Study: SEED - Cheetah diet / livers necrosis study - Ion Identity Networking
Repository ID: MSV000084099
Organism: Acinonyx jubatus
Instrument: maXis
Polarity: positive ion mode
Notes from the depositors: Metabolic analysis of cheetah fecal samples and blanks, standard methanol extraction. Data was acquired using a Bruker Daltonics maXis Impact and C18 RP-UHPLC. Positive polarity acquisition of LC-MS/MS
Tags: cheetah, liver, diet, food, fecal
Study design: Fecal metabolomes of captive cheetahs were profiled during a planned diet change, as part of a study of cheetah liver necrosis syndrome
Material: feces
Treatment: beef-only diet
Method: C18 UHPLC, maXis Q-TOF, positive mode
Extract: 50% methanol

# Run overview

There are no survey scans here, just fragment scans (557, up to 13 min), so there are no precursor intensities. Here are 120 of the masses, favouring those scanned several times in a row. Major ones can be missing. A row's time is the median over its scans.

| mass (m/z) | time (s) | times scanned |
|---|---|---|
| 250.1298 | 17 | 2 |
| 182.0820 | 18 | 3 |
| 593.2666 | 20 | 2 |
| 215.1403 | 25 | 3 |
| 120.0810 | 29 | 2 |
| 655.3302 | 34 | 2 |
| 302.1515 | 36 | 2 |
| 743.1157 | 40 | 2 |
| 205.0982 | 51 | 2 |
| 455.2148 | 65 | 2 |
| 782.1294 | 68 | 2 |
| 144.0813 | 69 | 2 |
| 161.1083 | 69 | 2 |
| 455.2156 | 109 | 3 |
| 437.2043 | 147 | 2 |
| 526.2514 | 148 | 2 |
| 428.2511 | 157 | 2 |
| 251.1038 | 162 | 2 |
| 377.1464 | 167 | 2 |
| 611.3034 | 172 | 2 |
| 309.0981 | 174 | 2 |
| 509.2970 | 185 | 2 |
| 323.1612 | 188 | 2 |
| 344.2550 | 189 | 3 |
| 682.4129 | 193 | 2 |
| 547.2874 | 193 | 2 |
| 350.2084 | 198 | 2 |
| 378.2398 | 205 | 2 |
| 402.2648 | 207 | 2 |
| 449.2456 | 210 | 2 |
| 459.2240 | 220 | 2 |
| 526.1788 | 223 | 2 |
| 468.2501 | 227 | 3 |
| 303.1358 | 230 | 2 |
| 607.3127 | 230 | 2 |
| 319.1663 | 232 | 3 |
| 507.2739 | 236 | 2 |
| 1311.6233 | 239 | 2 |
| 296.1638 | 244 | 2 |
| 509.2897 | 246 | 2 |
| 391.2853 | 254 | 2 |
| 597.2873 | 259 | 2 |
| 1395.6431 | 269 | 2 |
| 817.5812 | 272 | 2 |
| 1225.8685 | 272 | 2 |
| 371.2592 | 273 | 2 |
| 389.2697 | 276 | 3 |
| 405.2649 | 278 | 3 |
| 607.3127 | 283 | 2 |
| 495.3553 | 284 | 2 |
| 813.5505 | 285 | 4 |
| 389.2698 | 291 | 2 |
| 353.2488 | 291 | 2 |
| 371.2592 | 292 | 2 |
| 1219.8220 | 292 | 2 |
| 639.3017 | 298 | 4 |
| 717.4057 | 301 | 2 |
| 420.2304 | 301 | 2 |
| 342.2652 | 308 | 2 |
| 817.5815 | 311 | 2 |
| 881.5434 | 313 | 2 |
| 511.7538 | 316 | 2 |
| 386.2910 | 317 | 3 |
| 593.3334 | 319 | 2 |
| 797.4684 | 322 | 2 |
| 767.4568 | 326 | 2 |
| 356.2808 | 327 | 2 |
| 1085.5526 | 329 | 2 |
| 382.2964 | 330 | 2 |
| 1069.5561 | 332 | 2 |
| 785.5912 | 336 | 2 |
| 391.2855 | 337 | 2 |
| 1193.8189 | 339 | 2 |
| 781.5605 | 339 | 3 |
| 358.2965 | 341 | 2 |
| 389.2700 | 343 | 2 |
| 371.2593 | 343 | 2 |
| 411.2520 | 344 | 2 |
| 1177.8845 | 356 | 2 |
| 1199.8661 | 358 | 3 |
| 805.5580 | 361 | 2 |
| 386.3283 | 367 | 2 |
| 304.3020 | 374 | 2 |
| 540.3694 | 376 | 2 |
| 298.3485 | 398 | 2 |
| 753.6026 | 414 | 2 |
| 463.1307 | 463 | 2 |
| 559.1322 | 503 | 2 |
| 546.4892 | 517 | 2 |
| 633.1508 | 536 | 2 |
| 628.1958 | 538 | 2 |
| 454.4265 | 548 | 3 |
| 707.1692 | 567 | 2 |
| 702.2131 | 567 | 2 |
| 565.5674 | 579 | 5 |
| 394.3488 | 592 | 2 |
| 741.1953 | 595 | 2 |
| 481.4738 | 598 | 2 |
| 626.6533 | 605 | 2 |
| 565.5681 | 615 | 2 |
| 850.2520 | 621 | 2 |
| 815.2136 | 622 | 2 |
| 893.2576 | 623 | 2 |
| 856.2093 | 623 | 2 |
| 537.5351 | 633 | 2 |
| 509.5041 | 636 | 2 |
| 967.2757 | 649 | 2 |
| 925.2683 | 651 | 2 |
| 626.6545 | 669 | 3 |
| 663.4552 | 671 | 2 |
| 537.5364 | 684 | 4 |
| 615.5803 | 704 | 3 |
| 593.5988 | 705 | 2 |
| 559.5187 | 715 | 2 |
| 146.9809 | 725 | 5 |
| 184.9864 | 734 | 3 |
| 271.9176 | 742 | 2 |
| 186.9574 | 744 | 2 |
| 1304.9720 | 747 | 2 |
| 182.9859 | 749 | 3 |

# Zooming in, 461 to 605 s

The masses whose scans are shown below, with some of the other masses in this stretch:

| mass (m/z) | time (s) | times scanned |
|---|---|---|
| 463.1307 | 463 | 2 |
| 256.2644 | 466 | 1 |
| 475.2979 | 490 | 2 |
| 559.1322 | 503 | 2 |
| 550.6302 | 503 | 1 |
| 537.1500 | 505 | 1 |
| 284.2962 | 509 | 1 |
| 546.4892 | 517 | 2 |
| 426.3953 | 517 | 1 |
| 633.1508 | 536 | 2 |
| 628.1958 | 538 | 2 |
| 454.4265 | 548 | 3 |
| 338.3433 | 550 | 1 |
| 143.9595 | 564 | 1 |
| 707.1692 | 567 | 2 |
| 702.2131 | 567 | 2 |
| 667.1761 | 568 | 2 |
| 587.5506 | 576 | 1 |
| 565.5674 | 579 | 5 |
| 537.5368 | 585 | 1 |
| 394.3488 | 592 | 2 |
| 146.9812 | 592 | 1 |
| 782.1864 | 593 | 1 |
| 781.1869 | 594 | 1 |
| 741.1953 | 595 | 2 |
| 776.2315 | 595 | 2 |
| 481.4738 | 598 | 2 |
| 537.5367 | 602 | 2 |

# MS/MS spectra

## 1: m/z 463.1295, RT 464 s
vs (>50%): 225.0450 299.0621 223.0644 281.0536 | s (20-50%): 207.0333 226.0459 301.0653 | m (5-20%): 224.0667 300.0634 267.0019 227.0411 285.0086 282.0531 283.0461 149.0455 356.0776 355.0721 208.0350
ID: Formula: undetermined. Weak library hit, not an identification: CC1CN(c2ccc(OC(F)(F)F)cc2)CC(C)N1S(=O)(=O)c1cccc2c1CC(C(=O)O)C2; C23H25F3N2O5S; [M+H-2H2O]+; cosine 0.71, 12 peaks.

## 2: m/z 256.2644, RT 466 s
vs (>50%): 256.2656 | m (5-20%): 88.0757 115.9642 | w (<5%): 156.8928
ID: C16H34NO+; most likely C16H33NO as [M+H]+. No structure assigned.

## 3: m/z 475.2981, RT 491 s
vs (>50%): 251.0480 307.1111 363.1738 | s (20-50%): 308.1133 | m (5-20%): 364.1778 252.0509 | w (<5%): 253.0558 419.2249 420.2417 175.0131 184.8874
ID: C28H44O4P+; most likely C28H43O4P as [M+H]+. No structure assigned. Estimated probability 0.90. Class: Organic phosphoric acids and derivatives.
Peak assignments:
307.1111 C16H20O4P+
363.1738 C20H28O4P+

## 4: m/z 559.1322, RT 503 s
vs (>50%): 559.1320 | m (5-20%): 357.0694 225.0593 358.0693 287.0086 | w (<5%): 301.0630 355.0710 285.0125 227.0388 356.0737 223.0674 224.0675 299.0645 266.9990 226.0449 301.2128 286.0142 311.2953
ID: Likely siloxane background ion. A better scan would help confirm this. Estimated probability 0.93.

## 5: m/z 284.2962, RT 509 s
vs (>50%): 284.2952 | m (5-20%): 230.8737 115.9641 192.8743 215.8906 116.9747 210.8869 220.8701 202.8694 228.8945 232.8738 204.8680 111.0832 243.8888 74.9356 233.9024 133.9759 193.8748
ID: Likely inorganic or metal-containing ion. Estimated probability 0.80.

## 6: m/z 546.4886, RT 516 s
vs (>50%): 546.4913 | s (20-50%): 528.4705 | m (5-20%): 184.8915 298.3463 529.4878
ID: Composition C35H64NO3+; not identified further. A better scan would help confirm this.

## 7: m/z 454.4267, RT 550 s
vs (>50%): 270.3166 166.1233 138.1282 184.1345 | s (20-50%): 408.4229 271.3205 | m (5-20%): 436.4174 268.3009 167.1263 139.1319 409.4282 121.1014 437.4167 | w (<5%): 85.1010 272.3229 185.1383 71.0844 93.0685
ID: [M+H]+ of C28H55NO3; a weak lead is 10-(octadecylamino)-10-oxodecanoic acid, CCCCCCCCCCCCCCCCCCNC(=O)CCCCCCCCC(=O)O or something close to it. Estimated probability 0.69. Class: Fatty Acyls.
Peak assignments:
85.1010 C6H13+
121.1014 C9H13+
138.1282 C9H16N+
166.1233 C10H16NO+
184.1345 C10H18NO2+
268.3009 C18H38N+
270.3166 C18H40N+
408.4229 C27H54NO+ (loss of CH2O2)
436.4174 C28H54NO2+ (loss of H2O)

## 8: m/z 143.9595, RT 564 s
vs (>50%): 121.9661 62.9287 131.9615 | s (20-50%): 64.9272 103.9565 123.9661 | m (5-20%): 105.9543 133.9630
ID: Likely inorganic or metal-containing ion. Estimated probability 0.80.

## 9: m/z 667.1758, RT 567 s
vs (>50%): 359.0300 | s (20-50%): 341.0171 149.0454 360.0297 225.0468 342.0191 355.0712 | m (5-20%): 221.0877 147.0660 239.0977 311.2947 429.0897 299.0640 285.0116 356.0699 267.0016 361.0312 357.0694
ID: Likely siloxane background ion. Estimated probability 0.95.

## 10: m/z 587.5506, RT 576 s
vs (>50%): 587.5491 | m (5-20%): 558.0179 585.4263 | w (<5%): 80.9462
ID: Composition C36H72N2NaO2+; not identified further. Another ion of the same compound would help confirm this.

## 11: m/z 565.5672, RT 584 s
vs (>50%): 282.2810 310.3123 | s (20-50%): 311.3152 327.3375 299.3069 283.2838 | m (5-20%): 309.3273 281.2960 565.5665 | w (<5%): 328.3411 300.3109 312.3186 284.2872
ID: [M+H]+ of C36H72N2O2; probably N-[2-(hexadecanoylamino)ethyl]octadecanamide, CCCCCCCCCCCCCCCCCC(=O)NCCNC(=O)CCCCCCCCCCCCCCC or a near isomer. Estimated probability 0.73. Class: Fatty Acyls.
Peak assignments:
281.2960 C18H37N2+
282.2810 C18H36NO+
299.3069 C18H39N2O+
309.3273 C20H41N2+
310.3123 C20H40NO+
327.3375 C20H43N2O+
565.5665 precursor

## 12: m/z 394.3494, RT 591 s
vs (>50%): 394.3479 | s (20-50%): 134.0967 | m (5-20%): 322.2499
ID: [M+H]+ of C28H43N; best candidate, uncertain: DODPA, CC(C)(C)CC(C)(C)c1ccc(Nc2ccc(C(C)(C)CC(C)(C)C)cc2)cc1. Estimated probability 0.57. Class: Benzene and substituted derivatives.
Possible structures for C28H43N [M+H]+ (probability):
DODPA, CC(C)(C)CC(C)(C)c1ccc(Nc2ccc(C(C)(C)CC(C)(C)C)cc2)cc1 (0.57)
CCCCCC(C)(C)c1ccc(Nc2ccc(C(C)(C)CCCCC)cc2)cc1 (0.06)
something else (0.37)
Peak assignments:
134.0967 C9H12N+
394.3479 precursor

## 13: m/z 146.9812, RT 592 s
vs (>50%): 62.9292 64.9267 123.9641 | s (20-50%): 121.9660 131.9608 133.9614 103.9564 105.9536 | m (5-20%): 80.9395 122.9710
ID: Likely inorganic or metal-containing ion. Estimated probability 0.80.

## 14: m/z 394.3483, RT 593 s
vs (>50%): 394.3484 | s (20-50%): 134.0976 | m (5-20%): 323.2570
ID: [M+H]+ of C28H43N; best candidate, uncertain: DODPA, CC(C)(C)CC(C)(C)c1ccc(Nc2ccc(C(C)(C)CC(C)(C)C)cc2)cc1. Estimated probability 0.55. Class: Benzene and substituted derivatives.
Possible structures for C28H43N [M+H]+ (probability):
DODPA, CC(C)(C)CC(C)(C)c1ccc(Nc2ccc(C(C)(C)CC(C)(C)C)cc2)cc1 (0.55)
CCCCCC(C)(C)c1ccc(Nc2ccc(C(C)(C)CCCCC)cc2)cc1 (0.04)
CCC(C)(C)C(C)(C)c1ccc(Nc2ccc(C(C)(C)C(C)(C)CC)cc2)cc1 (0.03)
something else (0.38)
Peak assignments:
134.0976 C9H12N+
394.3484 precursor

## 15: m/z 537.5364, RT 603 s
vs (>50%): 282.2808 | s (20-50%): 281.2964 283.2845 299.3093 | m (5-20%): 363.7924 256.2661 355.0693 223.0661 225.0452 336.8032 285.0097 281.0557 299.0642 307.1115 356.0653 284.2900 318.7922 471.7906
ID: [M+H]+ of C34H68N2O2; a weak lead is N-[2-(hexadecanoylamino)ethyl]hexadecanamide, CCCCCCCCCCCCCCCC(=O)NCCNC(=O)CCCCCCCCCCCCCCC or something close to it. Estimated probability 0.65. Class: Fatty Acyls.
Peak assignments:
256.2661 C16H34NO+
281.2964 C18H37N2+
282.2808 C18H36NO+
299.3093 C18H39N2O+

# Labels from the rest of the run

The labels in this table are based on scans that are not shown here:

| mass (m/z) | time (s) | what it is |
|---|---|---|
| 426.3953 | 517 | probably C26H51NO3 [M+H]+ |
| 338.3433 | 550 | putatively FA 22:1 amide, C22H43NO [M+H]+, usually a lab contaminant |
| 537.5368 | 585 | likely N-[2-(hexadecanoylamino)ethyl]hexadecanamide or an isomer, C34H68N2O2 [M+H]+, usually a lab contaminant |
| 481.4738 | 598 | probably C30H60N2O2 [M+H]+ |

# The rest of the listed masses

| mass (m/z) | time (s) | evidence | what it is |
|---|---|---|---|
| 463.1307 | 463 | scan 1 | unknown |
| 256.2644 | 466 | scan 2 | probably C16H33NO [M+H]+ |
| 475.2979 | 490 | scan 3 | probably C28H43O4P [M+H]+ |
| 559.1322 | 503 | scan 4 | probably a siloxane background ion |
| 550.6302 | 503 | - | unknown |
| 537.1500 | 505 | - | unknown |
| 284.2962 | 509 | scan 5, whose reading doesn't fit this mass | unknown |
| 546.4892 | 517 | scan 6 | probably C35H64NO3+ |
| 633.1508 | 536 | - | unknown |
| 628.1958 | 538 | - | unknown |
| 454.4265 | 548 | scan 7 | tentatively 10-(octadecylamino)-10-oxodecanoic acid or an isomer, C28H55NO3 [M+H]+, usually a lab contaminant |
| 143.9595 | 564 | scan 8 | probably an inorganic or metal-containing ion |
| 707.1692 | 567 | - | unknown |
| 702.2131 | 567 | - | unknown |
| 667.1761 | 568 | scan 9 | probably a siloxane background ion |
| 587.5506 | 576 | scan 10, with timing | probably [M+Na]+ of the molecule that gives 565.5674 (likely N-[2-(hexadecanoylamino)ethyl]octadecanamide or an isomer), usually a lab contaminant |
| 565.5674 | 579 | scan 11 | likely N-[2-(hexadecanoylamino)ethyl]octadecanamide or an isomer, C36H72N2O2 [M+H]+, usually a lab contaminant |
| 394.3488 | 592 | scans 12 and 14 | tentatively DODPA, C28H43N [M+H]+, usually a lab contaminant |
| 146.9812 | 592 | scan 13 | probably an inorganic or metal-containing ion |
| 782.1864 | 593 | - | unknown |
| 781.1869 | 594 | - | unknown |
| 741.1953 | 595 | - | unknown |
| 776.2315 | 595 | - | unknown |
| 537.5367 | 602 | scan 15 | tentatively N-[2-(hexadecanoylamino)ethyl]hexadecanamide or an isomer, C34H68N2O2 [M+H]+, usually a lab contaminant |

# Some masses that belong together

- At 579 s, 2 masses probably come from one molecule, likely N-[2-(hexadecanoylamino)ethyl]octadecanamide or an isomer (C36H72N2O2), usually a lab contaminant: 565.5674 [M+H]+ and 587.5506 [M+Na]+.